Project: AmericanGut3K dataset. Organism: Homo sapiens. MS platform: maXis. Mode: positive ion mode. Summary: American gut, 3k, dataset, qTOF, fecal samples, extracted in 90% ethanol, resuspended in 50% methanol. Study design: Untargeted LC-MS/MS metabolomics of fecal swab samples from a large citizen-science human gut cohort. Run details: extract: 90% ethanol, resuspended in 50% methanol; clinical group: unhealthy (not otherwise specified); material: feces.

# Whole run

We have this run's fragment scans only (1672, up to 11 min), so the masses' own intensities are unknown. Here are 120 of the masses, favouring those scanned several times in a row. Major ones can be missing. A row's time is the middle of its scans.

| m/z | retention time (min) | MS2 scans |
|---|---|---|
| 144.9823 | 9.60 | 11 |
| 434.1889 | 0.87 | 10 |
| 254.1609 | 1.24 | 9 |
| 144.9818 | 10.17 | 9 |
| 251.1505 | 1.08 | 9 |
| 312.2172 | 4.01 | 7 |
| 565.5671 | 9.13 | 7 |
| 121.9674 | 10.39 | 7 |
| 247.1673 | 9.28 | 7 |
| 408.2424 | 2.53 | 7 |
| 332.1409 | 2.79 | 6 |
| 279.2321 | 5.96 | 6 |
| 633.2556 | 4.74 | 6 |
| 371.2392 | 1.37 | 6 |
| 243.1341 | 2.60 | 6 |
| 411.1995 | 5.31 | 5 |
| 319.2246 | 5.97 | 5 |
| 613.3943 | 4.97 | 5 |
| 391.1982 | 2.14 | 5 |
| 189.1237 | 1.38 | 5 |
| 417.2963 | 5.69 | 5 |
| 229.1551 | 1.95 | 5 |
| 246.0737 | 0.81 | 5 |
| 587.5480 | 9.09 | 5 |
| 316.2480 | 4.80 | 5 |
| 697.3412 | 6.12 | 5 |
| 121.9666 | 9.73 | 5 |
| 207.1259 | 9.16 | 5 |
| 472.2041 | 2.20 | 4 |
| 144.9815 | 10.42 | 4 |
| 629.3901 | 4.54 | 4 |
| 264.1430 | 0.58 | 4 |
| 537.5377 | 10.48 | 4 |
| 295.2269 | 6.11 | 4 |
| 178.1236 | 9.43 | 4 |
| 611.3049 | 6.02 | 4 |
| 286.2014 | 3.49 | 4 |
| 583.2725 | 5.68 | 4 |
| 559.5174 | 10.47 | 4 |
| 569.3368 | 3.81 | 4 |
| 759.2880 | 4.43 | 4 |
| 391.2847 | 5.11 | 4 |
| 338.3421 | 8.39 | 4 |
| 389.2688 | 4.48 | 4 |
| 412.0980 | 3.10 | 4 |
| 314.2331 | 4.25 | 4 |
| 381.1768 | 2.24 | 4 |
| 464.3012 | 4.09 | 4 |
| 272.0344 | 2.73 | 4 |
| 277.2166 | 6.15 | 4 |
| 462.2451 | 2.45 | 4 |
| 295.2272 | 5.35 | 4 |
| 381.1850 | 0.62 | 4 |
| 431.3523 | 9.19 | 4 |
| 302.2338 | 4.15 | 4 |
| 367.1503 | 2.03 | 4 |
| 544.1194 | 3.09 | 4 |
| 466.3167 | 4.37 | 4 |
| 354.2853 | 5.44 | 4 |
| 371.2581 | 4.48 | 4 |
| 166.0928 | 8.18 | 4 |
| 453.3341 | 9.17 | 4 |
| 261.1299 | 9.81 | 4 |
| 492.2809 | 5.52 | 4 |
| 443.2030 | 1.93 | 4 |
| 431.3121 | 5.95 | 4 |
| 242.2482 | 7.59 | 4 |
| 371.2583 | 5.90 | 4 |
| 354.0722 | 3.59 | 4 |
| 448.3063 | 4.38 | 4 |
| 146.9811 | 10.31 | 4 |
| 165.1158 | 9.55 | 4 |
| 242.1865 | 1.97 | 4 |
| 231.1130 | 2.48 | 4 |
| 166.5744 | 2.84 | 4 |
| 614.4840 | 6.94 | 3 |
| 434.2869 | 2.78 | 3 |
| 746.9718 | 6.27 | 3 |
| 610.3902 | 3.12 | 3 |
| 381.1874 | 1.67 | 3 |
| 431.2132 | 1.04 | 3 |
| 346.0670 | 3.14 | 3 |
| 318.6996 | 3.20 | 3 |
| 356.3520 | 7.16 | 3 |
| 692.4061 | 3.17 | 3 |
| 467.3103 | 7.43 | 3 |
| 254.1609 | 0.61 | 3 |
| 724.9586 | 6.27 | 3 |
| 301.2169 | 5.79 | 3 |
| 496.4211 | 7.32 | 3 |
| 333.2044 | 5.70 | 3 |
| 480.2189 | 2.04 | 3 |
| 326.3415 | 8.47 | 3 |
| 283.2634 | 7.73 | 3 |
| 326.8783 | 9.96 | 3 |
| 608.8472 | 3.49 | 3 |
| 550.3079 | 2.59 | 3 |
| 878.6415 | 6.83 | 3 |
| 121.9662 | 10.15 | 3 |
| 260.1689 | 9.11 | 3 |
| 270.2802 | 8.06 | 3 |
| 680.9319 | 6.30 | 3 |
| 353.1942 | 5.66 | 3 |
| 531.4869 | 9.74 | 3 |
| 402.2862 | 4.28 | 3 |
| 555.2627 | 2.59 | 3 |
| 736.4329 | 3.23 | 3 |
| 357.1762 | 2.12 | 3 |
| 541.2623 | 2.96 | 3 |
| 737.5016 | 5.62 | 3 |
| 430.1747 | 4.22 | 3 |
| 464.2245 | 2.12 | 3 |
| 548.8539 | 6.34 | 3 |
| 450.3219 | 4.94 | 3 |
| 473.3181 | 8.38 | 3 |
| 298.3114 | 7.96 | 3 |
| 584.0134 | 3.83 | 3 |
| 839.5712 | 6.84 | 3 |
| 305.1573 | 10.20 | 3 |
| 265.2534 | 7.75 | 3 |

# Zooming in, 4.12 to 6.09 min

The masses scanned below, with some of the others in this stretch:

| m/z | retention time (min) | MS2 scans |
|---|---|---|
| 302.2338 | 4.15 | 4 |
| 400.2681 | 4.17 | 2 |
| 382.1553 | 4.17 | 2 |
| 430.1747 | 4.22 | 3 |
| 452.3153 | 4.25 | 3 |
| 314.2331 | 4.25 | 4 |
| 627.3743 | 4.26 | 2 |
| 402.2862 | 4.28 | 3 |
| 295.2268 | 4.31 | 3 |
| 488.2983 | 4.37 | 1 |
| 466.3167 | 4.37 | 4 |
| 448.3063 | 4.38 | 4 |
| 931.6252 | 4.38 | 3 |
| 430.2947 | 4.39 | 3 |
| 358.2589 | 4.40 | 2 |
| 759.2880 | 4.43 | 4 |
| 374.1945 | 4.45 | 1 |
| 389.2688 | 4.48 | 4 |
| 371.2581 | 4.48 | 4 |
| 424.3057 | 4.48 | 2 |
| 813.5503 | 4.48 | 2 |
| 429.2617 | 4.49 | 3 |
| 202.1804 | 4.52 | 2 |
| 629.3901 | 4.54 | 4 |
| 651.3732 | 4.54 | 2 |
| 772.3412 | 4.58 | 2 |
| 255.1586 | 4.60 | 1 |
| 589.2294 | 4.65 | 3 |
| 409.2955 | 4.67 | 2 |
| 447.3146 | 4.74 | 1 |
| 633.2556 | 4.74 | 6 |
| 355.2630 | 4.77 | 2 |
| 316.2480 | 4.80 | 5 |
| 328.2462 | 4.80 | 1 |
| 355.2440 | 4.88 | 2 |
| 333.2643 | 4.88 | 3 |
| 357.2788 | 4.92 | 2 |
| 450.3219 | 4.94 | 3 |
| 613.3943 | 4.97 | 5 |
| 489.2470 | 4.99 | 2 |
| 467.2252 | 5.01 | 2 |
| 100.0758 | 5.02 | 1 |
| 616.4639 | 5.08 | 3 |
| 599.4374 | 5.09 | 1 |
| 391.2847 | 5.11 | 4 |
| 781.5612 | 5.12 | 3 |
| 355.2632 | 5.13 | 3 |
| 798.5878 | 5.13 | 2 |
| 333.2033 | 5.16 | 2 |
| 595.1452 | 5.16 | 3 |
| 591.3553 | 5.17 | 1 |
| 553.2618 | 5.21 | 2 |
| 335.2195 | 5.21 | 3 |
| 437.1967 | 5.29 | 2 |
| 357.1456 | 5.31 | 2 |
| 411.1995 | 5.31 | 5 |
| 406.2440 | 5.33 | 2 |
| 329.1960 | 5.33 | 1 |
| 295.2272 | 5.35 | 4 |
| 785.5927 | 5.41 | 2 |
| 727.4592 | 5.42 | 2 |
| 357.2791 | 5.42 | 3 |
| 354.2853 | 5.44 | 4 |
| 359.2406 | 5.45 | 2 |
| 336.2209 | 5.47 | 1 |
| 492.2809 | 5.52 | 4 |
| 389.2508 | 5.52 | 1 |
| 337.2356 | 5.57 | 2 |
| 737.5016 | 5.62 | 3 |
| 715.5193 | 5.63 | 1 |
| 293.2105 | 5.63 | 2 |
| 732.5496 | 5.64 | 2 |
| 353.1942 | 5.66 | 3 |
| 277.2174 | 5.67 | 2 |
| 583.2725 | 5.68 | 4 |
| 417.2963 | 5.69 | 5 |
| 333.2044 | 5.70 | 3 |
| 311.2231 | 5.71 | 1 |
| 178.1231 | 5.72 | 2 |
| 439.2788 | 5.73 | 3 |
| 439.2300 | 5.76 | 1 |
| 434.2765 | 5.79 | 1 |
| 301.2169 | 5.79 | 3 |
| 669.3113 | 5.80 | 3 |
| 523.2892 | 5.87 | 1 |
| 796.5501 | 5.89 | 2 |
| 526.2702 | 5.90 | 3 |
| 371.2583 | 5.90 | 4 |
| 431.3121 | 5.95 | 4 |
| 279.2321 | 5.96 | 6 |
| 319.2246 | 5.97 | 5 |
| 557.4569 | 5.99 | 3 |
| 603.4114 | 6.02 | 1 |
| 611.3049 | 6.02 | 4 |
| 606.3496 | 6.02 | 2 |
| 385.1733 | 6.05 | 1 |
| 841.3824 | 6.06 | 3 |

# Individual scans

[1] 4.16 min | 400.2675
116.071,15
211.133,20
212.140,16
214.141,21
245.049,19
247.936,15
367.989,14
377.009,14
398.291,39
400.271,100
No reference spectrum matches. Formula: undetermined. Fragments with one fitting formula: 116.071 C5H10NO2+.

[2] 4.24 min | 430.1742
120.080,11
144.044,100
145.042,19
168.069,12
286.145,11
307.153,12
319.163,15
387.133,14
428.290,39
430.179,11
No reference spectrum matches. Formula: undetermined. Fragments with one fitting formula: 120.080 C8H10N+.

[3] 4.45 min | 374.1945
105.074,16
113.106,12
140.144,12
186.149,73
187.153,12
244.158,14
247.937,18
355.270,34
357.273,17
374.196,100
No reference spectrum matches. Formula: undetermined. Fragments with one fitting formula: 140.144 C9H18N+, 113.106 C6H13N2+.

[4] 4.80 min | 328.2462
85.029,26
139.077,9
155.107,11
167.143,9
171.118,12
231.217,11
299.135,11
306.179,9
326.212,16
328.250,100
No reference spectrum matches. Formula: undetermined. Fragments with one fitting formula: 85.029 C4H5O2+.

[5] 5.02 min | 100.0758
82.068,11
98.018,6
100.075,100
Ion formula probably C5H10NO+. May be an in-source fragment.

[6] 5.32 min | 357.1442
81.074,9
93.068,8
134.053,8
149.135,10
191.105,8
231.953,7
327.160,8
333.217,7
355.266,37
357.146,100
Ion formula probably C19H21N2O5+. The call may need more than this one scan.

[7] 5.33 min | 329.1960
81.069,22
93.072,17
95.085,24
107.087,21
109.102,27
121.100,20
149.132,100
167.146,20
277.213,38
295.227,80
Ion formula probably C17H29O6+. A better scan would help confirm this.

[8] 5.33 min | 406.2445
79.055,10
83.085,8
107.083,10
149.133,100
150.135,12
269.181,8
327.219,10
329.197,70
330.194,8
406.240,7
Ion formula probably C19H36NO8+. A better scan would help confirm this. (p = 0.82).
Peak formulas, by exact mass:
406.240 C19H36NO8+ precursor
149.133 C11H17+
83.085 C6H11+

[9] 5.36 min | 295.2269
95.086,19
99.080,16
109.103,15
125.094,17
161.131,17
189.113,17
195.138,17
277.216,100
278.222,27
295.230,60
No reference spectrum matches. Formula candidates: C18H31O3+ 0.96. Top candidate: [M+H]+ of C18H30O3. Assuming C18H31O3+: fragments: 277.216 C18H29O2+, 195.138 C12H19O2+, 99.080 C6H11O+, 95.086 C7H11+. Losses from the precursor: H2O to 277.216.

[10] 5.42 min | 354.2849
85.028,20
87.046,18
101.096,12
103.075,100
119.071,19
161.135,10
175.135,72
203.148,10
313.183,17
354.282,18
Ion formula probably C17H40NO6+. A better scan would help confirm this. (p = 0.84).
Peak formulas, by exact mass:
354.282 C17H40NO6+ precursor
175.135 C12H17N+•
103.075 C5H11O2+
101.096 C6H13O+
85.028 C4H5O2+

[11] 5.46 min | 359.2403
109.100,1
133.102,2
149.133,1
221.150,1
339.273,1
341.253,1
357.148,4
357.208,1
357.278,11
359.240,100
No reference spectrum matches. Formula: undetermined. Fragments with one fitting formula: 149.133 C11H17+.

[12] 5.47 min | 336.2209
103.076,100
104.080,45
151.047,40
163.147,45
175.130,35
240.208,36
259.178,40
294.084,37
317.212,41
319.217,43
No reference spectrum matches. Formula: undetermined. Fragments with one fitting formula: 103.076 C5H11O2+.

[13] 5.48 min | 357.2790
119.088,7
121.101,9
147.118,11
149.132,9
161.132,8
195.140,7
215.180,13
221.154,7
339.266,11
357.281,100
Composition C24H37O2+; not identified further.

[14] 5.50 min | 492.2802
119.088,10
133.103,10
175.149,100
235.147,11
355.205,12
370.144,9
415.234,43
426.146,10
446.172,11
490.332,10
Composition C23H42NO10+; not identified further. A better scan would help confirm this.

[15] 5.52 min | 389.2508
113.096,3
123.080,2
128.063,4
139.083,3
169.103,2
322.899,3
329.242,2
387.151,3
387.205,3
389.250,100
Ion formula probably C18H38NaO7+. Another ion of the same compound would help confirm this.

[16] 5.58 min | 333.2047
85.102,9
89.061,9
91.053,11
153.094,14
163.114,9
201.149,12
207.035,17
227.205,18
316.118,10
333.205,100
Ion formula probably C20H29O4+. A better scan would help confirm this.

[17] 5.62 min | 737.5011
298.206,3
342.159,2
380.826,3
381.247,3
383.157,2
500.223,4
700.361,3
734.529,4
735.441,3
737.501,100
Ion formula probably C36H74NaO13+. Another ion of the same compound would help confirm this.

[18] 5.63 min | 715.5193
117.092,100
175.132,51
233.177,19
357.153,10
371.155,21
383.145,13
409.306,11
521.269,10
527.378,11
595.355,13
Ion formula probably C36H75O13+.

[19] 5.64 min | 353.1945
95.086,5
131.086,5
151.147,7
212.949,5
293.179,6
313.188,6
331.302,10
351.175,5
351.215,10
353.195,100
Ion formula probably C17H30NaO6+. A better scan would help confirm this.

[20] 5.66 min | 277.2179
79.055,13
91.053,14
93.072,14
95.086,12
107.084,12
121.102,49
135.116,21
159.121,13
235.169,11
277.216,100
Composition C18H29O2+; not identified further. A better scan would help confirm this.

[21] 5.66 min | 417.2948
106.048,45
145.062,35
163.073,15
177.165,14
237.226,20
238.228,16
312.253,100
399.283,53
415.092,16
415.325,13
Ion formula probably C21H41N2O6+. A better scan would help confirm this.

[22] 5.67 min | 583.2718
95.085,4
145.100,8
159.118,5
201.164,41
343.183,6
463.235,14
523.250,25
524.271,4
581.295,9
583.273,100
Ion formula probably C27H44NaO12+. A better scan would help confirm this. (p = 0.81).
Peak formulas, by exact mass:
583.273 C27H44NaO12+ precursor
523.250 C25H40NaO10+ (loss of C2H4O2)
201.164 C15H21+
95.085 C7H11+

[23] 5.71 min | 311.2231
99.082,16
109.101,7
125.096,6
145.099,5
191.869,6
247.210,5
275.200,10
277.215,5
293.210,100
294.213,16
Likely formula C18H30O4 ([M+H]+, ion C18H31O4+). (p = 0.78).
Peak formulas, by exact mass:
293.210 C18H29O3+ (loss of H2O)
275.200 C18H27O2+ (loss of 2 H2O)
125.096 C8H13O+
109.101 C8H13+

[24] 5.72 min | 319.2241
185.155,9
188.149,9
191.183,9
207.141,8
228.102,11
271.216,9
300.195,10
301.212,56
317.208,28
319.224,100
Composition C18H32NaO3+; not identified further. Another ion of the same compound would help confirm this.

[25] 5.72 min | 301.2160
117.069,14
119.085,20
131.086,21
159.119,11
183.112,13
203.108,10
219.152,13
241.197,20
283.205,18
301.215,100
Composition C20H29O2+; not identified further.

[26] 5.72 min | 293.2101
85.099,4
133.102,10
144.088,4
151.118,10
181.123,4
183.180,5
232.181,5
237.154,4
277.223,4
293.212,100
Ion formula probably C18H29O3+. A better scan would help confirm this.

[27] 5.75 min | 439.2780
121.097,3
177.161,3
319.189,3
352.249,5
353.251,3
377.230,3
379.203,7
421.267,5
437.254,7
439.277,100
Ion formula probably C21H40N2NaO6+. Another ion of the same compound would help confirm this.

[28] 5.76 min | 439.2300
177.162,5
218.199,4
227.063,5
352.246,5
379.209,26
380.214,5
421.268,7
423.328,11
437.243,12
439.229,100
Ion formula probably C21H36NaO8+.

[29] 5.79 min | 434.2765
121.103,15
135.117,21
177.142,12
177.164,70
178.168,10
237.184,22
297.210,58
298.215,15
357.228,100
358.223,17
Composition C21H40NO8+; not identified further. A better scan would help confirm this. (p = 0.91).
Peak formulas, by exact mass:
358.223 C18H32NO6+ (loss of C3H8O2)
357.228 C19H33O6+ (loss of C2H7NO2)
297.210 C20H27NO+•
237.184 C15H25O2+
177.164 C13H21+
135.117 C10H15+

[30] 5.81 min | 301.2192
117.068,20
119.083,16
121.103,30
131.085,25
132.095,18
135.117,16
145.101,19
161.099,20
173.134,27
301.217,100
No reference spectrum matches. Formula: undetermined.

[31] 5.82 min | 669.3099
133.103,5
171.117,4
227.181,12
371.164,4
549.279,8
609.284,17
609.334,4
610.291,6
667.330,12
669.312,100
Ion formula probably C31H50NaO14+. A better scan would help confirm this.

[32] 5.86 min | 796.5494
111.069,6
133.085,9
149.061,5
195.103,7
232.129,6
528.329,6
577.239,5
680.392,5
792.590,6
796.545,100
Ion formula probably C42H80NNaO9P+. Another ion of the same compound would help confirm this.

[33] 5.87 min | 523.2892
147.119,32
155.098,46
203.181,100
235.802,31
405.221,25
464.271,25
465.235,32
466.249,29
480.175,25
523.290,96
Ion formula probably C26H44NaO9+. A better scan would help confirm this.

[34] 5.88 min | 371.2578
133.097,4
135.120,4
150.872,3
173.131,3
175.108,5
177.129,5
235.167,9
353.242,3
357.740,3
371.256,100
Composition C24H35O3+; not identified further.

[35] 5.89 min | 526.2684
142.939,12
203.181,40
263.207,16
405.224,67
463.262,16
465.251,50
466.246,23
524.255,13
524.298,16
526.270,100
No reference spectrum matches. Formula: undetermined. Losses from the precursor: C2H4O2 to 466.246.

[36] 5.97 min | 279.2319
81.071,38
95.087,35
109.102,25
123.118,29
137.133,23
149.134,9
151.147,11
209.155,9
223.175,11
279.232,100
Likely the lipid FA 18:3 (C18H30O2, [M+H]+). (p = 0.81).
Peak formulas, by exact mass:
279.232 C18H31O2+ precursor
151.147 C11H19+
137.133 C10H17+
109.102 C8H13+
81.071 C6H9+

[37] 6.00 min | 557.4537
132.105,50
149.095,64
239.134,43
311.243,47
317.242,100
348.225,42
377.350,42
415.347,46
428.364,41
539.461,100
Ion formula probably C36H61O4+. A better scan would help confirm this.

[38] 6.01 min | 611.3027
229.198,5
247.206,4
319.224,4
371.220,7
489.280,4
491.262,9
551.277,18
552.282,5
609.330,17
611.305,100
Ion formula probably C29H48NaO12+.

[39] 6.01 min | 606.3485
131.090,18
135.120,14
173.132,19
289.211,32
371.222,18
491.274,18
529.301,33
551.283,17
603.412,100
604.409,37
Ion formula probably C29H52NO12+. A better scan would help confirm this. Much of the strong signal is not assigned to this ion.

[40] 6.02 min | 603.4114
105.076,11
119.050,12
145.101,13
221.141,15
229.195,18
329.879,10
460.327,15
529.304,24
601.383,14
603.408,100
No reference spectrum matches. Formula: undetermined. Fragments with one fitting formula: 145.101 C11H13+.

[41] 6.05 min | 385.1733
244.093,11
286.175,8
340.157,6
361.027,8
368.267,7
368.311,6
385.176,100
Ion formula probably C21H25N2O5+. A better scan would help confirm this.

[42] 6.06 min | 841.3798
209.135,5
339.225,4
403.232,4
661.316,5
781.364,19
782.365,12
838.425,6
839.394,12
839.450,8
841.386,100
Ion formula probably C41H54N8NaO10+. A better scan would help confirm this. (p = 0.58)

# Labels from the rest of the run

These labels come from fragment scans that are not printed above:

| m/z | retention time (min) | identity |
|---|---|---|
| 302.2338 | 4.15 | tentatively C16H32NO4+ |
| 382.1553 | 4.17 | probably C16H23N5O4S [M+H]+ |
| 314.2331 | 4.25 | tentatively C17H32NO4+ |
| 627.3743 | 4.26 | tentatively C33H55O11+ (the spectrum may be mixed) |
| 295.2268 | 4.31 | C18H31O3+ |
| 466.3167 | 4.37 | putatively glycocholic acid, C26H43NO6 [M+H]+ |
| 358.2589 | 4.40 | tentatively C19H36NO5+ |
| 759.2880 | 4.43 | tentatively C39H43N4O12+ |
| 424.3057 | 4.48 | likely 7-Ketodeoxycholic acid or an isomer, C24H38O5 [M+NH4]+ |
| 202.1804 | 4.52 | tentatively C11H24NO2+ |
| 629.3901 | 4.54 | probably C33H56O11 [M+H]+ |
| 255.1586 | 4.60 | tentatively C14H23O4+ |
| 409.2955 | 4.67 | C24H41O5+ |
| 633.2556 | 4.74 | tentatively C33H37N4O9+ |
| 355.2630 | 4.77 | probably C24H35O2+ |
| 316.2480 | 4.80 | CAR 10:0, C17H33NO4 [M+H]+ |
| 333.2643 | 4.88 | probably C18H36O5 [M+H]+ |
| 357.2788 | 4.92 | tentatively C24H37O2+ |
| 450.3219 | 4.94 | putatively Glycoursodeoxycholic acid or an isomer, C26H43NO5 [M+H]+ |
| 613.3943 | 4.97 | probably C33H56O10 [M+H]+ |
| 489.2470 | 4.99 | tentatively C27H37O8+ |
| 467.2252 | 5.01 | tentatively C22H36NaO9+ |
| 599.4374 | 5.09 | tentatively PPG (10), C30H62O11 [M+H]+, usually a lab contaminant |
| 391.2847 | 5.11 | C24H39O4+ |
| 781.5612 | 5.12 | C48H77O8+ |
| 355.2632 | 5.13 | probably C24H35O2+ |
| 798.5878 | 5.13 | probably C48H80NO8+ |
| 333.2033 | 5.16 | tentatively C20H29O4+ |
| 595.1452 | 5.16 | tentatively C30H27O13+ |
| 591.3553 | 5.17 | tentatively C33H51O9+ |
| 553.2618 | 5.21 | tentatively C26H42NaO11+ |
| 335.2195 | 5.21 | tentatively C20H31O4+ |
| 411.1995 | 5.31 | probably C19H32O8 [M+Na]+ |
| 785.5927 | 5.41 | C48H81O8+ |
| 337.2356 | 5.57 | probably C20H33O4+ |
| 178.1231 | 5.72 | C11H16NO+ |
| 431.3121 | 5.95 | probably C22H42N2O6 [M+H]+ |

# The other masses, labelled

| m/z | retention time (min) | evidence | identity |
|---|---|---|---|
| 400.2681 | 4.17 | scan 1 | unlabelled |
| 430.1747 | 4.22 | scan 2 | unlabelled |
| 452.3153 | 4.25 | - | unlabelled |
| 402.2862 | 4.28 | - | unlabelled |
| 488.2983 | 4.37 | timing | probably [M+Na]+ of the molecule that gives 466.3167 (putatively glycocholic acid) |
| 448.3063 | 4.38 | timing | probably [M+H-H2O]+ of the molecule that gives 466.3167 (putatively glycocholic acid) |
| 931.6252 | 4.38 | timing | probably [2M+H]+ of the molecule that gives 466.3167 (putatively glycocholic acid) |
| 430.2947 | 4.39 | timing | probably [M+H-2H2O]+ of the molecule that gives 466.3167 (putatively glycocholic acid) |
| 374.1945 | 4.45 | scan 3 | unlabelled |
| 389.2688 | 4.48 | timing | probably [M+H-H2O]+ of the molecule that gives 424.3057 (likely 7-Ketodeoxycholic acid or an isomer) |
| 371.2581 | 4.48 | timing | probably [M+H-2H2O]+ of the molecule that gives 424.3057 (likely 7-Ketodeoxycholic acid or an isomer) |
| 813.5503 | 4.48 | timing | probably [2M+H]+ of the molecule that gives 424.3057 (likely 7-Ketodeoxycholic acid or an isomer) |
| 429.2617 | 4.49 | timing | probably [M+Na]+ of the molecule that gives 424.3057 (likely 7-Ketodeoxycholic acid or an isomer) |
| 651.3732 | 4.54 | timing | probably [M+Na]+ of the molecule that gives 629.3901 (C33H56O11) |
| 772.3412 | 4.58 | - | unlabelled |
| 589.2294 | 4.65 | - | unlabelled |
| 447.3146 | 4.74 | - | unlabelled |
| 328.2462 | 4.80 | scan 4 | unlabelled |
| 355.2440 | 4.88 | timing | probably [M+Na]+ of the molecule that gives 333.2643 (C18H36O5) |
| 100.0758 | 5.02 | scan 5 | tentatively C5H10NO+ |
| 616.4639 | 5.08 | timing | probably [M+NH4]+ of the molecule that gives 599.4374 (tentatively PPG (10)), usually a lab contaminant |
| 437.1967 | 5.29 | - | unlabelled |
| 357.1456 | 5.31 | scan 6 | tentatively C19H21N2O5+ |
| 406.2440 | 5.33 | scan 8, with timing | probably [M+NH4]+ of the molecule that gives 411.1995 (C19H32O8) |
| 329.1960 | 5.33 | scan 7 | tentatively C17H29O6+ |
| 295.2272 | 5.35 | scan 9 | unlabelled |
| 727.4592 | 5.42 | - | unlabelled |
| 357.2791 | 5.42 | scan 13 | probably C24H37O2+ |
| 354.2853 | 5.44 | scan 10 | tentatively C17H40NO6+ |
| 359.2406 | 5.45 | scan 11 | unlabelled |
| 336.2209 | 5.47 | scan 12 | unlabelled |
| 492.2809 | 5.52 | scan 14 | probably C23H42NO10+ |
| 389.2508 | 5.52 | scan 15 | tentatively C18H38NaO7+ |
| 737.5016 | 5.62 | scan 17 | tentatively C36H74NaO13+ |
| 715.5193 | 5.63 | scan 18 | tentatively C36H75O13+ |
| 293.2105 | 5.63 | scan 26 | tentatively C18H29O3+ |
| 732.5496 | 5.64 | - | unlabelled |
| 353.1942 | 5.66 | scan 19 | tentatively C17H30NaO6+ |
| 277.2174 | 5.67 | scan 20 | probably C18H29O2+ |
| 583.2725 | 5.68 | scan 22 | tentatively C27H44NaO12+ |
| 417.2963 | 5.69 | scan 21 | tentatively C21H41N2O6+ |
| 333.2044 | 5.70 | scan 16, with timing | tentatively C20H29O4+, though it may just be [M+Na]+ of the molecule that gives 311.2231 (C18H30O4) |
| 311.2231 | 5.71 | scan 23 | probably C18H30O4 [M+H]+ |
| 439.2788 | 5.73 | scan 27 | tentatively C21H40N2NaO6+ |
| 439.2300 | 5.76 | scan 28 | tentatively C21H36NaO8+ |
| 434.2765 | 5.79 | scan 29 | probably C21H40NO8+ |
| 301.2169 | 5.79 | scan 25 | probably C20H29O2+ |
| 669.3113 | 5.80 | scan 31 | tentatively C31H50NaO14+ |
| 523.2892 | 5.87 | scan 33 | tentatively C26H44NaO9+ |
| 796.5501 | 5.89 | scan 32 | tentatively C42H80NNaO9P+ |
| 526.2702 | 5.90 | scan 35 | unlabelled |
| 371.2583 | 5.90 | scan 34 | probably C24H35O3+ |
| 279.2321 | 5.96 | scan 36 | likely FA 18:3, C18H30O2 [M+H]+ |
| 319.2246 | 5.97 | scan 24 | probably C18H32NaO3+ |
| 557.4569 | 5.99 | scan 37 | tentatively C36H61O4+ |
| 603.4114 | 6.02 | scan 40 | unlabelled |
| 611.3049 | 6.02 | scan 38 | tentatively C29H48NaO12+ |
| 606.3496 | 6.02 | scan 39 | tentatively C29H52NO12+ (the spectrum may be mixed) |
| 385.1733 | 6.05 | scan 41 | tentatively C21H25N2O5+ |
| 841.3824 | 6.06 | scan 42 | tentatively C41H54N8NaO10+ |

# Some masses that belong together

- At 4.37 min, 5 masses probably come from one molecule, putatively glycocholic acid (C26H43NO6): 466.3167 [M+H]+, 488.2983 [M+Na]+, 448.3063 [M+H-H2O]+, 430.2947 [M+H-2H2O]+ and 931.6252 [2M+H]+.
- At 4.48 min, 5 masses probably come from one molecule, likely 7-Ketodeoxycholic acid or an isomer (C24H38O5): 424.3057 [M+NH4]+, 429.2617 [M+Na]+, 389.2688 [M+H-H2O]+, 371.2581 [M+H-2H2O]+ and 813.5503 [2M+H]+.
- At 4.54 min, 2 masses probably come from one molecule, C33H56O11: 629.3901 [M+H]+ and 651.3732 [M+Na]+.
- At 4.88 min, 2 masses probably come from one molecule, C18H36O5: 333.2643 [M+H]+ and 355.2440 [M+Na]+.
- At 5.09 min, 2 masses probably come from one molecule, tentatively PPG (10) (C30H62O11), usually a lab contaminant: 599.4374 [M+H]+ and 616.4639 [M+NH4]+.
- At 5.31 min, 2 masses probably come from one molecule, C19H32O8: 411.1995 [M+Na]+ and 406.2440 [M+NH4]+.